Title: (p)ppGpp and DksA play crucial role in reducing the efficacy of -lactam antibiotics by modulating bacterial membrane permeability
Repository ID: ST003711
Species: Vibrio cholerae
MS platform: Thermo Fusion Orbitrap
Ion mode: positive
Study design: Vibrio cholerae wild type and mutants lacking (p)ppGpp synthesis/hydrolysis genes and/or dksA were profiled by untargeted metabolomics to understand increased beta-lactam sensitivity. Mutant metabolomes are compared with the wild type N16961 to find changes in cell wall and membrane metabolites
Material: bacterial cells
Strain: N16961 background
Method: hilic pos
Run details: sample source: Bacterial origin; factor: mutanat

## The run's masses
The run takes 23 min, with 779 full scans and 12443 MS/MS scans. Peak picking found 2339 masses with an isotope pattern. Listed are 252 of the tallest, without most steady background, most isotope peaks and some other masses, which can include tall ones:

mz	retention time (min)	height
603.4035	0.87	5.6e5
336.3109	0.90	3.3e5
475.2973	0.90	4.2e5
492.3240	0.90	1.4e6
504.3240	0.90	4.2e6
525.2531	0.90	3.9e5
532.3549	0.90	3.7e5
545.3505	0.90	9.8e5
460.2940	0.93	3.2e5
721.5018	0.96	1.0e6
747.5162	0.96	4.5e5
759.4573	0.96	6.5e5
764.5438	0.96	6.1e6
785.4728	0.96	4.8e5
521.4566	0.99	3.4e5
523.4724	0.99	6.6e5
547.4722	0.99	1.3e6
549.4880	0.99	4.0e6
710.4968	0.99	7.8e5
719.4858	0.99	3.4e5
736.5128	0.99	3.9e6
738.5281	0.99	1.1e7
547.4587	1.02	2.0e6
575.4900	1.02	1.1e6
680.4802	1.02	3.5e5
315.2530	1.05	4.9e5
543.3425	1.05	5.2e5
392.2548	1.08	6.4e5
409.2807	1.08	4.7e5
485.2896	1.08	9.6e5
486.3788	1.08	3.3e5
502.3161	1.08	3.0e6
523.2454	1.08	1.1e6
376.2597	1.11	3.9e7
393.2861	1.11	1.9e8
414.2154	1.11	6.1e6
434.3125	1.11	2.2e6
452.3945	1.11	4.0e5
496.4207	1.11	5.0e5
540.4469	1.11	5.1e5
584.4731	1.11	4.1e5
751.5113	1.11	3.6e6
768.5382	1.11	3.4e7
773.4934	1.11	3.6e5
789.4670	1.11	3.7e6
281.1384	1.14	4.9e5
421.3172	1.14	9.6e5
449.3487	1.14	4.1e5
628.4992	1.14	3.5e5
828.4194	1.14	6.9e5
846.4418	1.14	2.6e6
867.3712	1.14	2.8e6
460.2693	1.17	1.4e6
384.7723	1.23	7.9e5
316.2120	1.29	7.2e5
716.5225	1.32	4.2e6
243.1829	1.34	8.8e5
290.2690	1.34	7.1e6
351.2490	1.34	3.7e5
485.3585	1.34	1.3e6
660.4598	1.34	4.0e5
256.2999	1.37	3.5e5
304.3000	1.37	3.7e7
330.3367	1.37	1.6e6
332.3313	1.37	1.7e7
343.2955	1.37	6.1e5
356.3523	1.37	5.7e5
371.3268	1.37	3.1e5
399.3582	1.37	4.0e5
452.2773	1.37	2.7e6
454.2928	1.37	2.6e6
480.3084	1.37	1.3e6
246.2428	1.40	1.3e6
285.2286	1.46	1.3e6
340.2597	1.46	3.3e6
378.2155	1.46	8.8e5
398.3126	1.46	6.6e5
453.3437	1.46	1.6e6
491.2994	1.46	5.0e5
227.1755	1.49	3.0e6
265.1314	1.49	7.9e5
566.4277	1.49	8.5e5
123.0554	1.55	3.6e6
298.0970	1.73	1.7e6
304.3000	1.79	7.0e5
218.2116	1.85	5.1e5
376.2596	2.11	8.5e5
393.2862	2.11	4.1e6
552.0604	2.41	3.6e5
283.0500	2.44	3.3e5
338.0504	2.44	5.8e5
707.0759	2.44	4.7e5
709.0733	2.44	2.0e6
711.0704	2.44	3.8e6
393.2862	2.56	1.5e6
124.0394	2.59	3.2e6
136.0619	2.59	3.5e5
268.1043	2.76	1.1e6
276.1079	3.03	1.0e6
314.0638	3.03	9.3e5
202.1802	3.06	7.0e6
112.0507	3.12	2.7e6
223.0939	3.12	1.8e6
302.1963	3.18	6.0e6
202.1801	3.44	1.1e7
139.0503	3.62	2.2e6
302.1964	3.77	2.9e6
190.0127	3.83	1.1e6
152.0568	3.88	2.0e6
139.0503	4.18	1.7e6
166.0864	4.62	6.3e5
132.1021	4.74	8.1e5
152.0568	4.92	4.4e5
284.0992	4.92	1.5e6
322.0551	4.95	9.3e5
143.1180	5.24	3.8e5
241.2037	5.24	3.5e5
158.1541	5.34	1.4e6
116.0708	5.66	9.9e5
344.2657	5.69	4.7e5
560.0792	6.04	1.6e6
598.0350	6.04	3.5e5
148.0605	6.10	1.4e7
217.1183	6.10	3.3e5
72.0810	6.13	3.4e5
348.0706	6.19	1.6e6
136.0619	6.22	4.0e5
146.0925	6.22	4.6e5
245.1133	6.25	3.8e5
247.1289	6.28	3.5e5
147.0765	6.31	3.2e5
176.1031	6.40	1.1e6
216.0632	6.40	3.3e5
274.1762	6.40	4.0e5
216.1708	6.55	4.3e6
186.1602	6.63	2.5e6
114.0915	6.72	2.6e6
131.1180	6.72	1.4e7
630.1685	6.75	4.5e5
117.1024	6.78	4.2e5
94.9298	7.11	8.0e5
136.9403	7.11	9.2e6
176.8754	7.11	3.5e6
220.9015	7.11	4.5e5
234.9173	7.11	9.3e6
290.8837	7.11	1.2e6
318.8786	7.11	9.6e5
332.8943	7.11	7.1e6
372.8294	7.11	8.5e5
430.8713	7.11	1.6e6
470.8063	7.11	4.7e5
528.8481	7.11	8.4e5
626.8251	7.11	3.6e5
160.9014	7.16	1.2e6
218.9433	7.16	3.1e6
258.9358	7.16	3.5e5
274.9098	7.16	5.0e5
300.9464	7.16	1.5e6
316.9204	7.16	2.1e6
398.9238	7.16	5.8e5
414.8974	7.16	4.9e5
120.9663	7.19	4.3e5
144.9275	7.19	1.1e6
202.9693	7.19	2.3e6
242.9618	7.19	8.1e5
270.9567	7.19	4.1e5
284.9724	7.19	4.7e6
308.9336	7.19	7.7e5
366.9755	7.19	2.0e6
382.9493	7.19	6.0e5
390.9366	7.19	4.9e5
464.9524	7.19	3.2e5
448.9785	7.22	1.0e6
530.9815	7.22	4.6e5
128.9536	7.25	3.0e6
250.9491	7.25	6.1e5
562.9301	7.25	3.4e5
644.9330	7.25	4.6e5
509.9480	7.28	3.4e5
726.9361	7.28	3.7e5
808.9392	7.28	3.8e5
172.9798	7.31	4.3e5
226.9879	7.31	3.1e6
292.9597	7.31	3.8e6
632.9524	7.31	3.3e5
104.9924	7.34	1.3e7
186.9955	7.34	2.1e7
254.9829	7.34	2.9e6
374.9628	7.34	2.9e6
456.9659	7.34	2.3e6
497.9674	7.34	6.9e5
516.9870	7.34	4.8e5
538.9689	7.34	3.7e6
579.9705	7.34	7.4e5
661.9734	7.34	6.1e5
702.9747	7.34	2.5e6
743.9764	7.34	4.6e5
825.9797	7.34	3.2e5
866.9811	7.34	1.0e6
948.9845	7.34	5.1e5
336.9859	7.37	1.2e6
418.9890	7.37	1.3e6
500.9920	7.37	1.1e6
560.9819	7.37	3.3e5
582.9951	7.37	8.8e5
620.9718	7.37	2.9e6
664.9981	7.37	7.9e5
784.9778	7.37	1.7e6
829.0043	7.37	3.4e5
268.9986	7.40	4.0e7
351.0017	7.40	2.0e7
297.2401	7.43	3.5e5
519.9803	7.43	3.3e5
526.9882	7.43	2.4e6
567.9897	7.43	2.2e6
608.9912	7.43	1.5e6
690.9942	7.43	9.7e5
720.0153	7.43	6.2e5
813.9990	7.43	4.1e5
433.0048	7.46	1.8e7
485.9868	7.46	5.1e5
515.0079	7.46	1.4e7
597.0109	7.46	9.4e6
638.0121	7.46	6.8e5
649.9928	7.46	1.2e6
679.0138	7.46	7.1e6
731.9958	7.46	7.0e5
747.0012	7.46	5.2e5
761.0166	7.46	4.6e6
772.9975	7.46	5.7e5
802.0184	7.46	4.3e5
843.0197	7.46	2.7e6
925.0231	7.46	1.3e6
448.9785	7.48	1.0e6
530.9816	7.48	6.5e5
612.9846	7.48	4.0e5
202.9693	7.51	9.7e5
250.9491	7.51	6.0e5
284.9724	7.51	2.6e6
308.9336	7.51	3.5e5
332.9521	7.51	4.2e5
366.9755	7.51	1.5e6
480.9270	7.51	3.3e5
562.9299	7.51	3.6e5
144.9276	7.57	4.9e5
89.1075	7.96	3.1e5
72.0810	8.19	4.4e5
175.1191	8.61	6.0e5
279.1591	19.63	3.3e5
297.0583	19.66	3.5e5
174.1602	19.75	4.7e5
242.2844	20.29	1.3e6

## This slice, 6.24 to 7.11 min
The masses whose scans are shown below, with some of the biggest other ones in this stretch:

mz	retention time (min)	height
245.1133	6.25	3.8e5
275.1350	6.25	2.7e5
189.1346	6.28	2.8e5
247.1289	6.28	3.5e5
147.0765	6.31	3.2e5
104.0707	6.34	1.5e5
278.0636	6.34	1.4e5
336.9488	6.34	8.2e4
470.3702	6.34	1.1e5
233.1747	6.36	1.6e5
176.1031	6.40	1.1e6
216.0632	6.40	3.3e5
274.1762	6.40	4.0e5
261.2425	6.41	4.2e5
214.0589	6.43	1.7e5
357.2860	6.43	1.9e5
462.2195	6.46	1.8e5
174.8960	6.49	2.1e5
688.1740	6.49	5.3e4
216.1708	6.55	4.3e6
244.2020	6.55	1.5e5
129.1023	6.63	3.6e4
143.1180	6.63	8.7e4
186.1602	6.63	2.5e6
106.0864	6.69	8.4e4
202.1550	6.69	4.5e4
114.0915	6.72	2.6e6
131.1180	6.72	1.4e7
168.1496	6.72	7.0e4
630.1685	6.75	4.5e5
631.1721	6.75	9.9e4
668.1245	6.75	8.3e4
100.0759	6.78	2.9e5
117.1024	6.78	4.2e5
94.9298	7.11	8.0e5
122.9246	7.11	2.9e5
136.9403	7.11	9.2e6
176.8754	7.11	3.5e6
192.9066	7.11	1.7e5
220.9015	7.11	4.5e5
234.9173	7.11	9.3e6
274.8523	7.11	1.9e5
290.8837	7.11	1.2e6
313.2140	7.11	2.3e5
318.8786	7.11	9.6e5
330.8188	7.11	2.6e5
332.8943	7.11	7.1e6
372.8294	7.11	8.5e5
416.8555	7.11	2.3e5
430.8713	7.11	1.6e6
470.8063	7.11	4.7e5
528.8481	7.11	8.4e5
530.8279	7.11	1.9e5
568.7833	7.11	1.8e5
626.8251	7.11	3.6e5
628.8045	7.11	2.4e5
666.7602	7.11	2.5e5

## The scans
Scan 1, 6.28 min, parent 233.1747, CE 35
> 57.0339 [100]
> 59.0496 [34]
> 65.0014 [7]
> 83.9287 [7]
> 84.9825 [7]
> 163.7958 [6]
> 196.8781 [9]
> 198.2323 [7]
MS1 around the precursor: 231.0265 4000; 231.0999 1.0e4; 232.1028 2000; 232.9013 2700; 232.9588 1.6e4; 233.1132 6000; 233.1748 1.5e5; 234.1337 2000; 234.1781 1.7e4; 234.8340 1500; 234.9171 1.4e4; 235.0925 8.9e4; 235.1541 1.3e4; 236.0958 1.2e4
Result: Composition C12H25O4+; not identified further. A better scan would help confirm this.

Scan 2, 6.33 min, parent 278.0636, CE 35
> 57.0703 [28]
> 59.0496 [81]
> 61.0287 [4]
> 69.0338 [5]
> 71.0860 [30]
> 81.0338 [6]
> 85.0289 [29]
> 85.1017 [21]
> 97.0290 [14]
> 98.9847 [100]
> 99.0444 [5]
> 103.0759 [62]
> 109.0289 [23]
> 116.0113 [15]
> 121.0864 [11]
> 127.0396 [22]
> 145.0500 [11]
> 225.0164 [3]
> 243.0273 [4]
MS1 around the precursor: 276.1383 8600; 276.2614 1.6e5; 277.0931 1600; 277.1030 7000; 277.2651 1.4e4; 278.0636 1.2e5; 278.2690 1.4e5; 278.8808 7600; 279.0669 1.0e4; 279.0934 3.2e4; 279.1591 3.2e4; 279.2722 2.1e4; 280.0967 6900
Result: C6H17NO9P+; most likely C6H13O9P as [M+NH4]+. No structure assigned. Likely class: Organooxygen compounds.
Chance of each structure for C6H13O9P [M+NH4]+: Glucose 6-phosphate, O=P(O)(O)OCC1OC(O)C(O)C(O)C1O, p=0.46 | other, p=0.54

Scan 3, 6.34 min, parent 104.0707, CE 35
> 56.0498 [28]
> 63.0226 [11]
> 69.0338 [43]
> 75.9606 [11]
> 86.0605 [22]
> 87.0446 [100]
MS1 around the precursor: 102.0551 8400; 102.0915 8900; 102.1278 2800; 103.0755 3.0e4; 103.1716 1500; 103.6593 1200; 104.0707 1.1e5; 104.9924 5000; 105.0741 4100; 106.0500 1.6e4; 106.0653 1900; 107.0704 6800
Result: Composition C4H10NO2+; not identified further.

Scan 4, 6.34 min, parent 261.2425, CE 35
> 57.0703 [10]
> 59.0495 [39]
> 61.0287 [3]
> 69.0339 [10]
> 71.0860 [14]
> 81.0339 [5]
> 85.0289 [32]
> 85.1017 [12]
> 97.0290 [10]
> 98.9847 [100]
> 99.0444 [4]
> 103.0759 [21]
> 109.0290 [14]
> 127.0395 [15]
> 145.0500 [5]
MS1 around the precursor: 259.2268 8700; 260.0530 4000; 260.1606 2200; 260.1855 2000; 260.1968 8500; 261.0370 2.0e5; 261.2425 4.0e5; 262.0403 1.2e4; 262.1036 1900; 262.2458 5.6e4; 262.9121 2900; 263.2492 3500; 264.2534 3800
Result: Composition C15H33O3+; not identified further.

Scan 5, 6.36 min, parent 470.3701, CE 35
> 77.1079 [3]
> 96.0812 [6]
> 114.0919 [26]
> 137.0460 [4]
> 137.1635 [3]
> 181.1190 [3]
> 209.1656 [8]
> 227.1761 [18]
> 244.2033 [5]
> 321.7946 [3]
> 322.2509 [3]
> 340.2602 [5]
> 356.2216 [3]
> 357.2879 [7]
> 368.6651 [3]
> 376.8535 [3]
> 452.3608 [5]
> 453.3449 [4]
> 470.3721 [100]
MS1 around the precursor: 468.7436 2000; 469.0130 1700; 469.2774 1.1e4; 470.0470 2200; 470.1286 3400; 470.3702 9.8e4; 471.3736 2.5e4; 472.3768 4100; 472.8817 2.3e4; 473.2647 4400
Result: Composition C24H48N5O4+; not identified further. Likely class: Carboxylic acids and derivatives.

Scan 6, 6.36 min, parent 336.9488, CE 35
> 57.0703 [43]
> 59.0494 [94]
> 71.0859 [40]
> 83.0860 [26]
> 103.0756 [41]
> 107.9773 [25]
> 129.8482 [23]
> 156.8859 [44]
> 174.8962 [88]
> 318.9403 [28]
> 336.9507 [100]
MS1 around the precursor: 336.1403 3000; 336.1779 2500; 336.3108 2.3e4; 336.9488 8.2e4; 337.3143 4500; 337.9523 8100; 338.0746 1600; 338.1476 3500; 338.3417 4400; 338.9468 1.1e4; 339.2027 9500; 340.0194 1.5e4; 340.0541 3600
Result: Mass differences fit H2O to 318.9403, C6H10O5 to 174.8962, C6H12O6 to 156.8859.

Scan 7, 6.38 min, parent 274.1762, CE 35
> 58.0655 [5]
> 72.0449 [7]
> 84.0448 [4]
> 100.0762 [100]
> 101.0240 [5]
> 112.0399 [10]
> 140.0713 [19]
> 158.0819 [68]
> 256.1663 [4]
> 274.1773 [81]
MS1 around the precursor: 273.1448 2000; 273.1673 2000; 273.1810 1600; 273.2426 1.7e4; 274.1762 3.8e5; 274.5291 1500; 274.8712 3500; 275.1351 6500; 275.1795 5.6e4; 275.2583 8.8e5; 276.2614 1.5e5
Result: C12H24N3O4+; most likely C12H23N3O4 as [M+H]+. No structure assigned.
Chance of each structure for C12H23N3O4 [M+H]+: CC(=O)NCCCNCCCNC(=O)CCC(=O)O (in silico), p=0.20 | other, p=0.80

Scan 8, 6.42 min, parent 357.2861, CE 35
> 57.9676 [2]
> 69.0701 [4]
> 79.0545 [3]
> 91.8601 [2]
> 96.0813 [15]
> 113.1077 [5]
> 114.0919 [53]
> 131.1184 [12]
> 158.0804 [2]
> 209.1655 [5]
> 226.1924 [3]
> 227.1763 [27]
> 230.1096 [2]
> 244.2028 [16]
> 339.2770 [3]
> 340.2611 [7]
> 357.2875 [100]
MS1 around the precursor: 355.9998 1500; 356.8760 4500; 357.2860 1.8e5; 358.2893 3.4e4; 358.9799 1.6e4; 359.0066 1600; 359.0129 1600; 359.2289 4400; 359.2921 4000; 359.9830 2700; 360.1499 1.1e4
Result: Composition C18H37N4O3+; not identified further.

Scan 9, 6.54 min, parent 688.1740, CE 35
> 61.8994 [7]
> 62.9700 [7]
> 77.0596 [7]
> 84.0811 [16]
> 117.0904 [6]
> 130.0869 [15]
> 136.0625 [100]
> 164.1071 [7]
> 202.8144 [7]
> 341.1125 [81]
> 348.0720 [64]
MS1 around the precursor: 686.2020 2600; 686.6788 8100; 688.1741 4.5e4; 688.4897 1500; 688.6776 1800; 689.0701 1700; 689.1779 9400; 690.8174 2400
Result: Unknown.

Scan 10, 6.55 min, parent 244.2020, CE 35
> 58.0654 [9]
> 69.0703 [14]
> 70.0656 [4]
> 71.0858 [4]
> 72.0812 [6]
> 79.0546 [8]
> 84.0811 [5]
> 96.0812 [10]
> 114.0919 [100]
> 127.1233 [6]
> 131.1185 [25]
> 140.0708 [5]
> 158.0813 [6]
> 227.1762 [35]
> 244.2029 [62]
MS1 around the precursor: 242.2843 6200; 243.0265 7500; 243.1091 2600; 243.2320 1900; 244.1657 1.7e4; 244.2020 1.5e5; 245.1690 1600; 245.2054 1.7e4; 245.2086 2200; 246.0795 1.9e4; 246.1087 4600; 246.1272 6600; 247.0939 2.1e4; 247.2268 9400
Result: Composition C12H26N3O2+; not identified further.

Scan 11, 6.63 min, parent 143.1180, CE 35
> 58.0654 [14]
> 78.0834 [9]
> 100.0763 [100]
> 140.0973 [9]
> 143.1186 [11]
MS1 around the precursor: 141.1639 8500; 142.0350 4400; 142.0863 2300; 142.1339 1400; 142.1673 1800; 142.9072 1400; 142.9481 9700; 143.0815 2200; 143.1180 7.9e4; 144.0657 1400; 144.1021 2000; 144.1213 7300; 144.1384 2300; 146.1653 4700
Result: C7H15N2O+; most likely C7H14N2O as [M+H]+. No structure assigned.

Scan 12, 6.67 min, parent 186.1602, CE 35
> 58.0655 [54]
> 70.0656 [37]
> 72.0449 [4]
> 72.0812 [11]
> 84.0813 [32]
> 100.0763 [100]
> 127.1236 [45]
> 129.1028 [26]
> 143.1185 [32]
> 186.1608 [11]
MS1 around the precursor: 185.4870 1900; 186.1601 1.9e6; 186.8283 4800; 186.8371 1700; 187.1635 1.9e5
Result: C9H20N3O+; most likely C9H19N3O as [M+H]+. No structure assigned.

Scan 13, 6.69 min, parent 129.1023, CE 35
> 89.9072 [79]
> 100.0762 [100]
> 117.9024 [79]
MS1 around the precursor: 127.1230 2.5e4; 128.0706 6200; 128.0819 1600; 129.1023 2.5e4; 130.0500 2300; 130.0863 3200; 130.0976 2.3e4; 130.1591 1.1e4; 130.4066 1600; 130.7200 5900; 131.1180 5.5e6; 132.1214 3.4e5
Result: Comes out with scan 12, which has this ion among its fragments, so it may be a piece broken off in the ion source. Without that clue: C6H13N2O+; most likely C6H12N2O as [M+H]+. No structure assigned.

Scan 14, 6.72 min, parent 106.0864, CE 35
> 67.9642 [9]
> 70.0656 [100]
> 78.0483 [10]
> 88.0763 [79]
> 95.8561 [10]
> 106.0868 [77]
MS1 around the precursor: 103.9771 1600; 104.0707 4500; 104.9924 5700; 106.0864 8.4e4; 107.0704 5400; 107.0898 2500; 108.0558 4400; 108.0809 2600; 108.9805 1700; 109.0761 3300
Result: Diethanolamine, OCCNCCO; C4H11NO2, [M+H]+. No standard was run.
Chance of each structure for C4H11NO2 [M+H]+: Diethanolamine, OCCNCCO, p=0.93 | other, p=0.07

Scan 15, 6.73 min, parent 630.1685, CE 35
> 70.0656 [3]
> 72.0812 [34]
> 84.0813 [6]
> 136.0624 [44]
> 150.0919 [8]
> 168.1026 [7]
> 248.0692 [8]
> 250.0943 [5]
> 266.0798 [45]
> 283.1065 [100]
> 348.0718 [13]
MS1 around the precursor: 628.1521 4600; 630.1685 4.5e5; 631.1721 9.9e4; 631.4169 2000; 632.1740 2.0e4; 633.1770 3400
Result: C19H34N7O13P2+; most likely C19H33N7O13P2 as [M+H]+. No structure assigned. Likely class: Purine nucleotides.
Chance of each structure for C19H33N7O13P2 [M+H]+: NCCCCNC1OC(COP(=O)(O)OP(=O)(O)OCC2OC(n3cnc4c(N)ncnc43)C(O)C2O)C(O)C1O (in silico), p=0.14 | NCCCCNCC(=O)C(O)C(O)COP(=O)(O)OP(=O)(O)OCC1OC(n2cnc3c(N)ncnc32)C(O)C1O (in silico), p=0.03 | other, p=0.83

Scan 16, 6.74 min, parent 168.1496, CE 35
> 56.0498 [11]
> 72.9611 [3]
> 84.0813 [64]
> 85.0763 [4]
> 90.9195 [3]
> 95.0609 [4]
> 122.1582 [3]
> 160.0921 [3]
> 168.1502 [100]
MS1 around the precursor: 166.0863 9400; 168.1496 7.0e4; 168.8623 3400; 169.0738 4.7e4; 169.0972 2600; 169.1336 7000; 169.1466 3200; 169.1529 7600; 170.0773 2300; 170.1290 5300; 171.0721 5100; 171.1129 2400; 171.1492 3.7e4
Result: Composition C9H18N3+; not identified further.

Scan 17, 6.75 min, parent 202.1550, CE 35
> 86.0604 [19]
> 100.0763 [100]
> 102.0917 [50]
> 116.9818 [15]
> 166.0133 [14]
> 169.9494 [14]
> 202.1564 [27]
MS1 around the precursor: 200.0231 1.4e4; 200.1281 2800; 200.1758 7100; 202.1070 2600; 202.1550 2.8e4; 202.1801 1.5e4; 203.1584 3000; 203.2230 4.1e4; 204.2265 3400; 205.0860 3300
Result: Composition C9H20N3O2+; not identified further.

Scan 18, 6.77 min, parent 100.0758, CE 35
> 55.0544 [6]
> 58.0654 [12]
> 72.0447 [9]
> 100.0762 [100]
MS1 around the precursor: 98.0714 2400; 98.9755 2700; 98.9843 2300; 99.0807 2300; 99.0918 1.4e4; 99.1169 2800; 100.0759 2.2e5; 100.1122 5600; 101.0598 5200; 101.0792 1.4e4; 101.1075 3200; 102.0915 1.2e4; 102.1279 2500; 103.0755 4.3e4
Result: Composition C5H10NO+; not identified further. May be an in-source fragment.

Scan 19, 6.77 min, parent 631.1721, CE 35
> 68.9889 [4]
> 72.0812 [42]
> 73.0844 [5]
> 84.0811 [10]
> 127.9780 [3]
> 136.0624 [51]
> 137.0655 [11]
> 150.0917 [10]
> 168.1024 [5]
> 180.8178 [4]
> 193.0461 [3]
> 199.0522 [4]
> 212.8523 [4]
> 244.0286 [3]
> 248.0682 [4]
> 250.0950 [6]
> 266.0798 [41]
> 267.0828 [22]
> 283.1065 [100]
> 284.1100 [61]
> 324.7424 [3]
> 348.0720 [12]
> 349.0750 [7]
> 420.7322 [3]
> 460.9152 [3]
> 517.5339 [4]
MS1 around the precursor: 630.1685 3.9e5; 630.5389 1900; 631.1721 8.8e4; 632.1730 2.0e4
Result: C19H34N7O13P2+; most likely C19H33N7O13P2 as [M+H]+. No structure assigned. The selected precursor is its M+1 isotope peak.

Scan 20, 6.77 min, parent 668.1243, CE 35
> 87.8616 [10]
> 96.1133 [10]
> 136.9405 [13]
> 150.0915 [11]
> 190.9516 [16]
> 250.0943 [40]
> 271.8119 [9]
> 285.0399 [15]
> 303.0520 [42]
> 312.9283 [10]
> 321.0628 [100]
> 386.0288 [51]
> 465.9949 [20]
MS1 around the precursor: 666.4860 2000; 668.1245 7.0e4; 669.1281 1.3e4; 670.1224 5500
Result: Comes out with scan 15, and the two masses fit one molecule, C19H33N7O13P2, as [M+H]+ there and [M+K]+ here. So this ion is probably C19H33KN7O13P2+.

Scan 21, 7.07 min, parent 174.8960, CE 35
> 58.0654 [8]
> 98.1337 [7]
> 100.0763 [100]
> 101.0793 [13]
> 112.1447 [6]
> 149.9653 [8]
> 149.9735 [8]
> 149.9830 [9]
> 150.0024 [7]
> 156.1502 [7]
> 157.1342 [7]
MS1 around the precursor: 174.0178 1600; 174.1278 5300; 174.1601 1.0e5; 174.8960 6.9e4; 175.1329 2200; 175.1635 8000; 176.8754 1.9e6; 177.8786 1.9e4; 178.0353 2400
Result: No annotation. The spectrum may be mixed.

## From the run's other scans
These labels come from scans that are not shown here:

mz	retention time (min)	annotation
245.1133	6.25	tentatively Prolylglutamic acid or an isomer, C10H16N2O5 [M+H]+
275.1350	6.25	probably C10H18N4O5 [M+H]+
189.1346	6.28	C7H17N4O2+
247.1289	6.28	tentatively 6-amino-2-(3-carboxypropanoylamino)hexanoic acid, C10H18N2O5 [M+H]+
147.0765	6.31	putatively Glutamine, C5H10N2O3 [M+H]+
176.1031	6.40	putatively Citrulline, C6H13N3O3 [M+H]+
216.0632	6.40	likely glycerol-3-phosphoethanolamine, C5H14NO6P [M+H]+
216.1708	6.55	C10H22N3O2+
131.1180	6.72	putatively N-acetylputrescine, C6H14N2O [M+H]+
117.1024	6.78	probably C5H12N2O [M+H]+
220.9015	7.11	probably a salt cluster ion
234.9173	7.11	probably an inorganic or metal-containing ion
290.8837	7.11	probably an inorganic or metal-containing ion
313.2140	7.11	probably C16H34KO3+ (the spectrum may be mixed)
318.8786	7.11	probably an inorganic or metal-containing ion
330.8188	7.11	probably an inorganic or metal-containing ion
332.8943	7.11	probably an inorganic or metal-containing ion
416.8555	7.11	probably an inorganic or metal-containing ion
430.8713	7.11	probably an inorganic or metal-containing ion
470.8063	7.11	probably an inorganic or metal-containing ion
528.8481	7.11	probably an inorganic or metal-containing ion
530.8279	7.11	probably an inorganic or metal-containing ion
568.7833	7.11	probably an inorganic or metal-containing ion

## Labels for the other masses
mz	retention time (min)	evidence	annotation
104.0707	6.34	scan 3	C4H10NO2+
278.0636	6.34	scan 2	probably C6H13O9P [M+NH4]+
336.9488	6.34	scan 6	unknown
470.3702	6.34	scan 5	C24H48N5O4+
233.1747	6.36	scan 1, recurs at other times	probably C12H25O4+ (perhaps background, or a peak's tail)
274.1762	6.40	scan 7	probably C12H23N3O4 [M+H]+
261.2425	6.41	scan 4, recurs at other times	probably C15H33O3+ (perhaps background, or a peak's tail)
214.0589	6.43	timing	probably [M+K]+ of the molecule that gives 176.1031 (putatively Citrulline)
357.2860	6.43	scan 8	C18H37N4O3+
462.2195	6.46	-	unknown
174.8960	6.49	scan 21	unknown
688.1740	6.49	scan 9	unknown
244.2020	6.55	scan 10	C12H26N3O2+
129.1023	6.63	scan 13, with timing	C6H13N2O+, probably an in-source fragment of the molecule that gives 186.1602 (C9H19N3O)
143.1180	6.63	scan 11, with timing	C7H15N2O+, probably an in-source fragment of the molecule that gives 186.1602 (C9H19N3O)
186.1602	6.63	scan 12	probably C9H19N3O [M+H]+
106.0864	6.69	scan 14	Diethanolamine, C4H11NO2 [M+H]+, usually a lab contaminant
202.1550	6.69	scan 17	C9H20N3O2+
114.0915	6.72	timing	probably [M+H-NH3]+ of the molecule that gives 131.1180 (putatively N-acetylputrescine)
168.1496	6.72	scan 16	C9H18N3+
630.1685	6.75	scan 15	probably C19H33N7O13P2 [M+H]+
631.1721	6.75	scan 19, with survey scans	probably an isotope peak of 630.1685
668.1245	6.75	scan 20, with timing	probably [M+K]+ of the molecule that gives 630.1685 (C19H33N7O13P2)
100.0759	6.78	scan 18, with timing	probably [M+H-NH3]+ of the molecule that gives 117.1024 (C5H12N2O)
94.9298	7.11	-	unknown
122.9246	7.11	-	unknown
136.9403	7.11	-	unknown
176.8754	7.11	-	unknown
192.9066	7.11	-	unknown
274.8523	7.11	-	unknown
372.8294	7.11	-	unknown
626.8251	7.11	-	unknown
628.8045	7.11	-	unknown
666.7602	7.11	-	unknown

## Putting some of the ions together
- At 6.40 min, 2 masses probably come from one molecule, putatively Citrulline (C6H13N3O3): 176.1031 [M+H]+ and 214.0589 [M+K]+.
- At 6.63 min, 3 masses probably come from one molecule, C9H19N3O: 186.1602 [M+H]+, 129.1023 fragment and 143.1180 fragment.
- At 6.72 min, 2 masses probably come from one molecule, putatively N-acetylputrescine (C6H14N2O): 131.1180 [M+H]+ and 114.0915 [M+H-NH3]+.
- At 6.75 min, 2 masses probably come from one molecule, C19H33N7O13P2: 630.1685 [M+H]+ and 668.1245 [M+K]+.
- At 6.78 min, 2 masses probably come from one molecule, C5H12N2O: 117.1024 [M+H]+ and 100.0759 [M+H-NH3]+.